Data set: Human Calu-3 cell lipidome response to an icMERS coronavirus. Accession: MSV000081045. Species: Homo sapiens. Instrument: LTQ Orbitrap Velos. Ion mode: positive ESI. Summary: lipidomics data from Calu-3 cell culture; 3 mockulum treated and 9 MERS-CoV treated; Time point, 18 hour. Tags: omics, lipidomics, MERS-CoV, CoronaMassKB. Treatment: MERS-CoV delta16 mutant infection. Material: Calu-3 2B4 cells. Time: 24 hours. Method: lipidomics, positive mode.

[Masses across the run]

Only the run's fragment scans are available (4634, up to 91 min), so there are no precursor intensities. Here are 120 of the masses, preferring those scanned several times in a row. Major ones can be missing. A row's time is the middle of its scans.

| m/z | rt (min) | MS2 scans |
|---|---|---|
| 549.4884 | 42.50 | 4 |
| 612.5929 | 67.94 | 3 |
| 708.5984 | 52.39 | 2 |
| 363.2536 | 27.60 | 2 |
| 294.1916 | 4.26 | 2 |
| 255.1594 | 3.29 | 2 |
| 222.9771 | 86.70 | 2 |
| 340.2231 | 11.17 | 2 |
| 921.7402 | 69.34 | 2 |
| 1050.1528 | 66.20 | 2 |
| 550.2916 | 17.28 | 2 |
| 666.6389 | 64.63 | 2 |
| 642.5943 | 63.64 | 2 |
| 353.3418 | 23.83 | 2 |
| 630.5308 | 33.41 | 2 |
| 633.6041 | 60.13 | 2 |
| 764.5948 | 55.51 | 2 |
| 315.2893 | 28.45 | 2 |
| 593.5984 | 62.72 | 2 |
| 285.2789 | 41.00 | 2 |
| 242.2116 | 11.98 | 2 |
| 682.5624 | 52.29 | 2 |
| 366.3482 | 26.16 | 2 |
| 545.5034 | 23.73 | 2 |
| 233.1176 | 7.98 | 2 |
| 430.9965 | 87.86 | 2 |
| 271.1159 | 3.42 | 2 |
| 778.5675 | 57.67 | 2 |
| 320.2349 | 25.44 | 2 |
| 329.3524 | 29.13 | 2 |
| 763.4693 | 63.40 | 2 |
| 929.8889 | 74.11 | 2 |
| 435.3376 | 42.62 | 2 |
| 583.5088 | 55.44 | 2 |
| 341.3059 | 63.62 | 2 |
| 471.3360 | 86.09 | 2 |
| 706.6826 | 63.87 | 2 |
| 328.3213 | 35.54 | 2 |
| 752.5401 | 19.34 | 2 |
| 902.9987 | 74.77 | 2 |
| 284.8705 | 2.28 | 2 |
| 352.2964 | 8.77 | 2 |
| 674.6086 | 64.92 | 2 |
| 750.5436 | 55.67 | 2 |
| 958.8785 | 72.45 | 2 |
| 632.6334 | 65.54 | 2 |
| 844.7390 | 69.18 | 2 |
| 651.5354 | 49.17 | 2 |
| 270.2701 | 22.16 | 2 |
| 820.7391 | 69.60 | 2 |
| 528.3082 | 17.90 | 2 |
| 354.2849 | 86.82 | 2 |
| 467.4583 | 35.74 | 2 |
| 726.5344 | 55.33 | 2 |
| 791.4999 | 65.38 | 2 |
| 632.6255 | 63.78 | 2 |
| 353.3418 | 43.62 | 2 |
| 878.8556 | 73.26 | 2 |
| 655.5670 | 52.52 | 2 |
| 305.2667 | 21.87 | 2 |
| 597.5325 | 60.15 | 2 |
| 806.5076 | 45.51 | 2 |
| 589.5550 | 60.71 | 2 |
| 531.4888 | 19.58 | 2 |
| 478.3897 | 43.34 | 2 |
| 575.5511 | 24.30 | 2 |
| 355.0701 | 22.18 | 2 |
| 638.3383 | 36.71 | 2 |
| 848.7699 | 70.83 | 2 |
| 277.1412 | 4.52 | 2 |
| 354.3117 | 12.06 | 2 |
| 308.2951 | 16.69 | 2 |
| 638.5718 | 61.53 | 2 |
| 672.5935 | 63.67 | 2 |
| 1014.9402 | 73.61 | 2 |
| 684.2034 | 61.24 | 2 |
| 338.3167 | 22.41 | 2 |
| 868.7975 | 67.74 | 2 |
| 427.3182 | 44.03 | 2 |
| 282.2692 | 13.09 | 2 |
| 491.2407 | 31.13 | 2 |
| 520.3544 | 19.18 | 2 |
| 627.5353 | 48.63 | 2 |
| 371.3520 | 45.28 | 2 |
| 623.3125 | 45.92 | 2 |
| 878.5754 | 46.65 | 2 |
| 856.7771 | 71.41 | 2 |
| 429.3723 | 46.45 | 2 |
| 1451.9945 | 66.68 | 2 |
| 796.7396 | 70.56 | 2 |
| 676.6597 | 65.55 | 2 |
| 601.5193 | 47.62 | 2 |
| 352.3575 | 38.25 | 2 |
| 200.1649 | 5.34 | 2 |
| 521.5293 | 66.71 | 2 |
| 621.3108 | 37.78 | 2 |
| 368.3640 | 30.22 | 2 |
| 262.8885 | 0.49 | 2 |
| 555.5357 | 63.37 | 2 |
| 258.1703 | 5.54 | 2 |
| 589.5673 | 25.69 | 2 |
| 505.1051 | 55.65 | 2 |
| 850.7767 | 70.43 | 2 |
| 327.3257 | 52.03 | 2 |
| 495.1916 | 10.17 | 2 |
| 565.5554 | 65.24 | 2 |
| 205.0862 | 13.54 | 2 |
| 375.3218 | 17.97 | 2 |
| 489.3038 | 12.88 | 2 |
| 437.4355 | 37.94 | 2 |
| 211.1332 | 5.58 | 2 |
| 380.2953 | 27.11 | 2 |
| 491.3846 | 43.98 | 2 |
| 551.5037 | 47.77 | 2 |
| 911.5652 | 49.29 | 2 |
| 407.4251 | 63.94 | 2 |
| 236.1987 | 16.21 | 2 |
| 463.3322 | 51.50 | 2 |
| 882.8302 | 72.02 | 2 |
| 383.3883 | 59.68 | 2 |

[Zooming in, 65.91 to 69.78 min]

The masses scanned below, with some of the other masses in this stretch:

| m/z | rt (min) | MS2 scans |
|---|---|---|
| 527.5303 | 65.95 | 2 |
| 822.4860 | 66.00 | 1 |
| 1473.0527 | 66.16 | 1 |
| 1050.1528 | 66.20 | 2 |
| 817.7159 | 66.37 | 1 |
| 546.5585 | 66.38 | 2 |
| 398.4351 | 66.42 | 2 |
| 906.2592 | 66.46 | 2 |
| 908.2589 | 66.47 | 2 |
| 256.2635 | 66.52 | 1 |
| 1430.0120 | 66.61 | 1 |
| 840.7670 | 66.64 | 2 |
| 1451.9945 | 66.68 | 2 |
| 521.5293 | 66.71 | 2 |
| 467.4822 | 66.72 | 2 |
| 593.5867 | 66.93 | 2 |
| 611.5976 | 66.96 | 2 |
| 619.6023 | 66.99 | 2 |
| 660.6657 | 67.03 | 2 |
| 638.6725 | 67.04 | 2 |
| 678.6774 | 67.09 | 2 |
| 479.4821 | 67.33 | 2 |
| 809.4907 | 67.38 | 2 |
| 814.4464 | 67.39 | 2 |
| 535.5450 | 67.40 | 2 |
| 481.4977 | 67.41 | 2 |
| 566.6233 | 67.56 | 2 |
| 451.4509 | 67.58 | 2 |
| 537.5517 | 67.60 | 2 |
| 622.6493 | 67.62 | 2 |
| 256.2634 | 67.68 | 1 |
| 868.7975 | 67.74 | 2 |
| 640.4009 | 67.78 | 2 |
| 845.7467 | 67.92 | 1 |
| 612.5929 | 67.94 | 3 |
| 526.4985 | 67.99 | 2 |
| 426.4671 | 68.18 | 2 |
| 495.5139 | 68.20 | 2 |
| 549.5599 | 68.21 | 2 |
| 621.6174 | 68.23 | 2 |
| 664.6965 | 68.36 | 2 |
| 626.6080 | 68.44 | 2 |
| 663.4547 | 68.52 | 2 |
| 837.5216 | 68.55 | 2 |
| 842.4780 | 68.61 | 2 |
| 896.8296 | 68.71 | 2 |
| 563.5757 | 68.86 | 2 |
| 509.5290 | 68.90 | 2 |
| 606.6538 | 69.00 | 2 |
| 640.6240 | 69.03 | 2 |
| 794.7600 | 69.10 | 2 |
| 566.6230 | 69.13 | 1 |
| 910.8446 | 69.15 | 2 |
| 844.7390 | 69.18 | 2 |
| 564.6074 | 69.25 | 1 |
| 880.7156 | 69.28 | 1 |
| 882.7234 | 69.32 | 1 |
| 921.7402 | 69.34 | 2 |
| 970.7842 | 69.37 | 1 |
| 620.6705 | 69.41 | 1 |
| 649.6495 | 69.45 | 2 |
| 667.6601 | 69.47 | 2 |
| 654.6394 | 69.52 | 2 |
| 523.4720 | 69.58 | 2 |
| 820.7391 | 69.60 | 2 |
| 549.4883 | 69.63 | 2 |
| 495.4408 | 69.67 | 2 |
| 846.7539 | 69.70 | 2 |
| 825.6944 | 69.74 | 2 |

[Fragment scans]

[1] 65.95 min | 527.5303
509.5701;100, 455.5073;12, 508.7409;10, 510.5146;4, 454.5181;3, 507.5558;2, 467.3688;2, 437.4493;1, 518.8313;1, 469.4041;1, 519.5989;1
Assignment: Likely inorganic or metal-containing ion.

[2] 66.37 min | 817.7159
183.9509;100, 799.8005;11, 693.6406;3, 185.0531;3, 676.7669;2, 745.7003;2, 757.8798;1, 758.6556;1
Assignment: Best ion formula, uncertain: C47H98N2O6P+. Much of the strong signal is not assigned to this ion.

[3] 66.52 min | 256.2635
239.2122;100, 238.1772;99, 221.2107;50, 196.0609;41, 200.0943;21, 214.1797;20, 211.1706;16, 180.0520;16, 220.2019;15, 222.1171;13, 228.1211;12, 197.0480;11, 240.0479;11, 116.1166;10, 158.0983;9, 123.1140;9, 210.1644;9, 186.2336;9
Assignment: Best ion formula, uncertain: C16H34NO+.

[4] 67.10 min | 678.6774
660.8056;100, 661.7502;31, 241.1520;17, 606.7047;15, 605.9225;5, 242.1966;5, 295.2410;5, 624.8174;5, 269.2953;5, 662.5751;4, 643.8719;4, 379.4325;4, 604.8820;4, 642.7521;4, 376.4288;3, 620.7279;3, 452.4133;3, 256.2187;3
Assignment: Best ion formula, uncertain: C44H88NO3+. A better scan would help confirm this. Much of the strong signal is not assigned to this ion.

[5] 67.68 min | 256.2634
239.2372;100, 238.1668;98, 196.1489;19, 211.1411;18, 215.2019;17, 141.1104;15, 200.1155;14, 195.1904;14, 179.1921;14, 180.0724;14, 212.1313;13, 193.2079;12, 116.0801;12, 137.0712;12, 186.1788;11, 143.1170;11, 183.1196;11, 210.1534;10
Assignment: Ion formula C16H34NO+; adduct and structure open.

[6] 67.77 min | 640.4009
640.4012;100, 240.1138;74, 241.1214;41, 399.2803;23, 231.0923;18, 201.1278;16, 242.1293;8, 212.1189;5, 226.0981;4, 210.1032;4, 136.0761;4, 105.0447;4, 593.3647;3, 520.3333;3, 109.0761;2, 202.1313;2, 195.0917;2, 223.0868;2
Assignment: Likely formula C42H49N5O ([M+H]+, ion C42H50N5O+).
Structure candidates for C42H49N5O [M+H]+, most likely first: CCCCCCCCCCCCc1ccc(Nc2ccc3ccccc3c2N=Nc2cc(C)c(N=Nc3ccccc3)cc2OC)cc1 (0.45); none of these (0.55)
Peaks: 640.4012 C42H50N5O+ (precursor); 593.3647 C41H45N4+ (loss of CH5NO); 399.2803 C28H35N2+; 242.1293 C14H16N3O+; 241.1214 C14H15N3O+•; 240.1138 C14H14N3O+; 231.0923 C16H11N2+; 226.0981 C13H12N3O+; 212.1189 C13H14N3+; 210.1032 C13H12N3+; 201.1278 C14H17O+; 136.0761 C8H10NO+; 105.0447 C6H5N2+

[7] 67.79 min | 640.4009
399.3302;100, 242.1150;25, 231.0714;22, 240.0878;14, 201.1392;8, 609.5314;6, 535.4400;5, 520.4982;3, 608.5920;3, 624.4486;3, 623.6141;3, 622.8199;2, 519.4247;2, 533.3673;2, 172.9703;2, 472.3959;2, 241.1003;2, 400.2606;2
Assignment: Ion formula C42H50N5O+; adduct and structure open. A better scan would help confirm this.

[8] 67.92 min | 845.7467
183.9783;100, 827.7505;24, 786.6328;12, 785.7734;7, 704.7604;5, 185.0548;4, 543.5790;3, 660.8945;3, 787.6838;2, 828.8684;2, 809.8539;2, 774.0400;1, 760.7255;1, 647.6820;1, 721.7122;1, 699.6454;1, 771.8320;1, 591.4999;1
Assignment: Best ion formula, uncertain: C49H102N2O6P+.

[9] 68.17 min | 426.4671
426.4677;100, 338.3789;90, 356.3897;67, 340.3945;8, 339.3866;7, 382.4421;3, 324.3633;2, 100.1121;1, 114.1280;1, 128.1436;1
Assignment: Ion formula C28H60NO+; adduct and structure open. Likely class: Organonitrogen compounds.
Peaks: 426.4677 C28H60NO+ (precursor); 356.3897 C23H50NO+ (loss of C5H10); 340.3945 C23H50N+ (loss of C5H10O); 338.3789 C23H48N+ (loss of C5H12O)

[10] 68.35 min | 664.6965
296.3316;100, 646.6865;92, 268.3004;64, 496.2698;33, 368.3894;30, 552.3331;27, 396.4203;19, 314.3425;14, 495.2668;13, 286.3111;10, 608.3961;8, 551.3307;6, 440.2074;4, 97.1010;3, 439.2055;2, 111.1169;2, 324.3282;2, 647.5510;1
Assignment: Likely formula C44H89NO2 ([M+H]+, ion C44H90NO2+).
Structure candidates for C44H89NO2 [M+H]+, most likely first: CCCCCCCCCCCCCCCCCCCCCCCC(=O)NC(C)C(O)CCCCCCCCCCCCCCCCC (in silico) (0.06); N-[(2S,3R)-3-hydroxyoctadecan-2-yl]hexacosanamide, CCCCCCCCCCCCCCCCCCCCCCCCCC(=O)NC(C)C(O)CCCCCCCCCCCCCCC (0.06); CCCCCCCCCCCCCCCCCCCCCCCC(=O)NC(CCC)C(O)CCCCCCCCCCCCCCC (in silico) (0.03); CCCCCCCCCCCCCCCCCCCCCCCC(=O)NC(CO)CCCCCCCCCCCCCCCCCC (in silico) (0.03); none of these (0.82)
Peaks: 646.6865 C44H88NO+ (loss of H2O); 396.4203 C26H54NO+; 368.3894 C24H50NO+; 314.3425 C20H44NO+; 296.3316 C20H42N+; 286.3111 C18H40NO+; 268.3004 C18H38N+

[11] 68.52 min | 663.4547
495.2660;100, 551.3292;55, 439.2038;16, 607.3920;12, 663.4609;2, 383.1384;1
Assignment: [M+H]+ of Tris(2,4-di-tert-butylphenyl)phosphate (C42H63O4P); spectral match. CC(C)(C)c1ccc(OP(=O)(Oc2ccc(C(C)(C)C)cc2C(C)(C)C)Oc2ccc(C(C)(C)C)cc2C(C)(C)C)c(C(C)(C)C)c1.
Peaks: 663.4609 C42H64O4P+ (precursor); 607.3920 C38H56O4P+ (loss of C4H8); 551.3292 C34H48O4P+; 495.2660 C30H40O4P+; 439.2038 C26H32O4P+

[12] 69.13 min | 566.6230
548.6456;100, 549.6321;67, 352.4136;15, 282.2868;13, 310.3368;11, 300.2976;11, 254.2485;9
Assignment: Ion formula C38H80NO+; adduct and structure open. A better scan would help confirm this.

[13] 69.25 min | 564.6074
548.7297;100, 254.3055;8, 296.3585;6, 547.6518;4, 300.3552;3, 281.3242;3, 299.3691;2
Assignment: Best ion formula, uncertain: C38H78NO+. A better scan would help confirm this.

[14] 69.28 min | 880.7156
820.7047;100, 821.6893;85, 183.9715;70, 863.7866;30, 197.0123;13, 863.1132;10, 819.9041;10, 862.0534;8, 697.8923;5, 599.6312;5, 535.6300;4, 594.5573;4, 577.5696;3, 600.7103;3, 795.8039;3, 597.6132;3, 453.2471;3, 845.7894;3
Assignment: Best ion formula, uncertain: C52H99NO7P+. Much of the strong signal is not assigned to this ion.

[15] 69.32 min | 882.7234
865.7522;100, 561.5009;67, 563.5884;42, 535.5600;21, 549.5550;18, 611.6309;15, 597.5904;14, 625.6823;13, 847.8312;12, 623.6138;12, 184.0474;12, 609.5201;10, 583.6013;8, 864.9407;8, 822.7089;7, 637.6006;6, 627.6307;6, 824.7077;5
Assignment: Best ion formula, uncertain: C52H99NO7P+. The selected precursor is its M+2 isotope peak.

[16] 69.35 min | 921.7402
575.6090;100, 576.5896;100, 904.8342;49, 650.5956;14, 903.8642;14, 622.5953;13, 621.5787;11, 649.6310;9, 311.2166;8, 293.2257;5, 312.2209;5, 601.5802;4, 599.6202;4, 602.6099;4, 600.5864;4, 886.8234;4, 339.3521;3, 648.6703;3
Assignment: Best ion formula, uncertain: C54H102N2O7P+. This ion alone may not settle the call.

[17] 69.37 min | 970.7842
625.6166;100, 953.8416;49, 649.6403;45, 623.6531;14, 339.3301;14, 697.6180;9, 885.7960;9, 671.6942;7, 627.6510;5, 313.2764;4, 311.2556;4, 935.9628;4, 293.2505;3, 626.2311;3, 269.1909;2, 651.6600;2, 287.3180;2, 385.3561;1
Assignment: Best ion formula, uncertain: C63H104NO6+.

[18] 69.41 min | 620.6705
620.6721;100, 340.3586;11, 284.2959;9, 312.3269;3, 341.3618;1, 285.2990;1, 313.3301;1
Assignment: Best ion formula, uncertain: C42H86NO+.
Peaks: 620.6721 C42H86NO+ (precursor); 340.3586 C22H46NO+; 312.3269 C20H42NO+; 284.2959 C18H38NO+

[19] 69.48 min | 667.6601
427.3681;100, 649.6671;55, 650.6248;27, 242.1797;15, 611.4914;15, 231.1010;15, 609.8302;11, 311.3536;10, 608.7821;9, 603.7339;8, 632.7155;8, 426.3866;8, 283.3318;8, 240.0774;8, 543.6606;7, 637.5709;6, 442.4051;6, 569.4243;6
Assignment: Best ion formula, uncertain: C43H87O4+. A better scan would help confirm this.

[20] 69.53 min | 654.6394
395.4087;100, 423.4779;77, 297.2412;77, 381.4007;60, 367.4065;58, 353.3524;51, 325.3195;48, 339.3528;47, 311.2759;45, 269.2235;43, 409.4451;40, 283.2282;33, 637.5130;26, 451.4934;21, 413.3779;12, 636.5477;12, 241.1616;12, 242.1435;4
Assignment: Best ion formula, uncertain: C41H84NO4+.

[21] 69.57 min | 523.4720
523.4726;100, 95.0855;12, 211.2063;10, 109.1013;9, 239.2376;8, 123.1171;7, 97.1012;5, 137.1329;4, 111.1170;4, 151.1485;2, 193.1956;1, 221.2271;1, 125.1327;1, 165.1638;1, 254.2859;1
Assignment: Ion formula C33H63O4+; adduct and structure open. Likely class: Glycerolipids.
Peaks: 523.4726 C33H63O4+ (precursor); 239.2376 C16H31O+; 221.2271 C16H29+; 211.2063 C14H27O+; 193.1956 C14H25+; 165.1638 C12H21+; 151.1485 C11H19+; 137.1329 C10H17+; 125.1327 C9H17+; 123.1171 C9H15+; 111.1170 C8H15+; 109.1013 C8H13+; 97.1012 C7H13+; 95.0855 C7H11+

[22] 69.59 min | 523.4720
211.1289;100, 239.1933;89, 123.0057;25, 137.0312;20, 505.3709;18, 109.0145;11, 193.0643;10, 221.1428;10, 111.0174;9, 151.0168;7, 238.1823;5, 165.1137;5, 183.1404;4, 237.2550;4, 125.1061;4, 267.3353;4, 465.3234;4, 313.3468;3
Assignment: Ion formula C33H63O4+; adduct and structure open. A better scan would help confirm this.

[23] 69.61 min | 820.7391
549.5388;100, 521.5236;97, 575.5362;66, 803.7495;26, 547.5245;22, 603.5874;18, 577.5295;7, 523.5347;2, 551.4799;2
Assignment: Best ion formula, uncertain: C51H98NO6+. A better scan would help confirm this. Much of the strong signal is not assigned to this ion.

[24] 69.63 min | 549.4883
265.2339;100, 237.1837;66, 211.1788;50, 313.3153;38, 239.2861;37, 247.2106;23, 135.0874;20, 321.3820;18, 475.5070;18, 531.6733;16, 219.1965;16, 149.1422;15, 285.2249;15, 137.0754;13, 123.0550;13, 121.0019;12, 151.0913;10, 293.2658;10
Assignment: Ion formula C35H65O4+; adduct and structure open. A better scan would help confirm this.

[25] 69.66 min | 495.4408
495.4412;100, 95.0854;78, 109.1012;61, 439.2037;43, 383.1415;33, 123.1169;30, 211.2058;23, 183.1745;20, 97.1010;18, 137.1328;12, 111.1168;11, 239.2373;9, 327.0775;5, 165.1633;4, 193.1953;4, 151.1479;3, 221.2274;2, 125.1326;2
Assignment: Best ion formula, uncertain: C31H59O4+.
Peaks: 495.4412 C31H59O4+ (precursor); 239.2373 C16H31O+; 211.2058 C14H27O+; 193.1953 C14H25+; 183.1745 C12H23O+; 165.1633 C12H21+; 137.1328 C10H17+; 123.1169 C9H15+; 111.1168 C8H15+; 109.1012 C8H13+; 97.1010 C7H13+; 95.0854 C7H11+

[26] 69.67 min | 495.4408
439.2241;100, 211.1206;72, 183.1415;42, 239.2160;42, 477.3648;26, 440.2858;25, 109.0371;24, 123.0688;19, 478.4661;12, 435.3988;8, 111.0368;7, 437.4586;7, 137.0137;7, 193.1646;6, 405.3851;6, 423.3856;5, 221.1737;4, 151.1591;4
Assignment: Ion formula C31H59O4+; adduct and structure open. A better scan would help confirm this.

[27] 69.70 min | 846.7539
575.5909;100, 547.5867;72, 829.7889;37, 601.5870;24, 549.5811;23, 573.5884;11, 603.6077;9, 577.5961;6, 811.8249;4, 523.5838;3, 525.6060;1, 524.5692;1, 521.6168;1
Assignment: Best ion formula, uncertain: C53H100NO6+. A better scan would help confirm this. Much of the strong signal is not assigned to this ion.

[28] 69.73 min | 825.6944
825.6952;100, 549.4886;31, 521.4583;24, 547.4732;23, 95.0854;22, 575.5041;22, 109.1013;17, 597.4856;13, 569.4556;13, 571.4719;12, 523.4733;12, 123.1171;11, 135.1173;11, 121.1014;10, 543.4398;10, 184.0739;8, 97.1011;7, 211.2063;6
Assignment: Likely formula C51H94O6 ([M+Na]+, ion C51H94NaO6+). Likely class: Glycerolipids.
Peaks: 825.6952 C51H94NaO6+ (precursor); 597.4856 C37H66NaO4+; 569.4556 C35H62NaO4+; 547.4732 C35H63O4+; 523.4733 C33H63O4+; 521.4583 C33H61O4+; 211.2063 C14H27O+; 135.1173 C10H15+; 123.1171 C9H15+; 121.1014 C9H13+; 109.1013 C8H13+; 97.1011 C7H13+; 95.0854 C7H11+

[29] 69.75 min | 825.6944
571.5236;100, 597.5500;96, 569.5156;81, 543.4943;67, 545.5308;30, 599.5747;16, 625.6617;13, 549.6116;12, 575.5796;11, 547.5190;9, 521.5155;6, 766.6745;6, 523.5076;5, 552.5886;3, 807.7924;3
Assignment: Best ion formula, uncertain: C51H94NaO6+. A better scan would help confirm this.

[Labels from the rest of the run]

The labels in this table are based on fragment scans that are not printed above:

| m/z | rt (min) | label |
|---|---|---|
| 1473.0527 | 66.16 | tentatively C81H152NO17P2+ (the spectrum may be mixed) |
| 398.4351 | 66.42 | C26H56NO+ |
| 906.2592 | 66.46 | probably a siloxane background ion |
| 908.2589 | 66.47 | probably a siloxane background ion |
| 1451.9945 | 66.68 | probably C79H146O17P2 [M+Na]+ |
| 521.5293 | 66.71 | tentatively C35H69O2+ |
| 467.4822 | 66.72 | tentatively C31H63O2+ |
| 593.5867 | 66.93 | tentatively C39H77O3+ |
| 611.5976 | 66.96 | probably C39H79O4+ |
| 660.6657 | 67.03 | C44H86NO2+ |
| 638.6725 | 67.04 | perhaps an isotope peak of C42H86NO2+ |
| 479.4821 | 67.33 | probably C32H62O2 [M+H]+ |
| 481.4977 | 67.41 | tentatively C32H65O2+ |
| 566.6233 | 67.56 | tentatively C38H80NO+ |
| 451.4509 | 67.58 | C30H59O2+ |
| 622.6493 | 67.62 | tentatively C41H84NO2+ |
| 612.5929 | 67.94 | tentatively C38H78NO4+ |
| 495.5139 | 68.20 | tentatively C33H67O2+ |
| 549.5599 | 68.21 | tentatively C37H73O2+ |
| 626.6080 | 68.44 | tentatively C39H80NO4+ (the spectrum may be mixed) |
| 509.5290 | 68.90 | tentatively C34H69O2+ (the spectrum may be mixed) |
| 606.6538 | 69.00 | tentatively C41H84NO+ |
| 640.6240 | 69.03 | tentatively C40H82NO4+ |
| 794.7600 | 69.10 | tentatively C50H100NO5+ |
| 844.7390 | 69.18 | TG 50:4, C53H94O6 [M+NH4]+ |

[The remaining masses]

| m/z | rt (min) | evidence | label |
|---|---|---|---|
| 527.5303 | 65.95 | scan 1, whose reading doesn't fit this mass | unknown |
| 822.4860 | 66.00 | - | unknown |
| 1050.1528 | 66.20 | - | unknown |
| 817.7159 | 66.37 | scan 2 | tentatively C47H98N2O6P+ (the spectrum may be mixed) |
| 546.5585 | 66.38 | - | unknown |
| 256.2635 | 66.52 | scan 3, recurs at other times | tentatively C16H34NO+ (perhaps background, or a peak's tail) |
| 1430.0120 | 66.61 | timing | probably [M+H]+ of the molecule that gives 1451.9945 (C79H146O17P2) |
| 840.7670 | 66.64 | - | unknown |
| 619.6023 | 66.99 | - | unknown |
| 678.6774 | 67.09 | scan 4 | tentatively C44H88NO3+ (the spectrum may be mixed) |
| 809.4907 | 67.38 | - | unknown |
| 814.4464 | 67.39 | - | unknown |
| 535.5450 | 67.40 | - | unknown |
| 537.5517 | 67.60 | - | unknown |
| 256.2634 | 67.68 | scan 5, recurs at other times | probably C16H34NO+ (perhaps background, or a peak's tail) |
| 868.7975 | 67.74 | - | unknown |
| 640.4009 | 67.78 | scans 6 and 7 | probably C42H49N5O [M+H]+ |
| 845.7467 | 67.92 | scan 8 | tentatively C49H102N2O6P+ |
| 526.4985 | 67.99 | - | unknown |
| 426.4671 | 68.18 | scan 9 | C28H60NO+ |
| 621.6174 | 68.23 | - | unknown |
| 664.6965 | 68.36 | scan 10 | probably C44H89NO2 [M+H]+ |
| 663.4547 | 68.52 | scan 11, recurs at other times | putatively Tris(2,4-di-tert-butylphenyl)phosphate, C42H63O4P [M+H]+, usually a lab contaminant (perhaps background, or a peak's tail) |
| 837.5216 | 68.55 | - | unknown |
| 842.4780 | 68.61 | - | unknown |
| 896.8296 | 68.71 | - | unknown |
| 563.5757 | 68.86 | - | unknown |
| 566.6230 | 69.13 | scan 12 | probably C38H80NO+ |
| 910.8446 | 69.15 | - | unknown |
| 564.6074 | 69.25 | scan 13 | tentatively C38H78NO+ |
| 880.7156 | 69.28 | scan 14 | tentatively C52H99NO7P+ (the spectrum may be mixed) |
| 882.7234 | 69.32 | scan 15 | perhaps an isotope peak of C52H99NO7P+ |
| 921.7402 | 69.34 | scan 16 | tentatively C54H102N2O7P+ |
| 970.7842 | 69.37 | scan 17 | tentatively C63H104NO6+ |
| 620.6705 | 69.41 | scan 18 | tentatively C42H86NO+ |
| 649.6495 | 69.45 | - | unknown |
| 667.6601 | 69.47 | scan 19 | tentatively C43H87O4+ |
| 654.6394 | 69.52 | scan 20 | tentatively C41H84NO4+ |
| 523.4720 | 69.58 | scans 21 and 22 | C33H63O4+ |
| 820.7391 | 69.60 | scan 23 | tentatively C51H98NO6+ (the spectrum may be mixed) |
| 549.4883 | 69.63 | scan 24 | probably C35H65O4+ |
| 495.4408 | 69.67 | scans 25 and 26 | tentatively C31H59O4+ |
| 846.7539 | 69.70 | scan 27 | tentatively C53H100NO6+ (the spectrum may be mixed) |
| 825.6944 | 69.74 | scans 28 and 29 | probably C51H94O6 [M+Na]+ |

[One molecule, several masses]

- At 66.68 min, 2 masses probably come from one molecule, C79H146O17P2: 1451.9945 [M+Na]+ and 1430.0120 [M+H]+.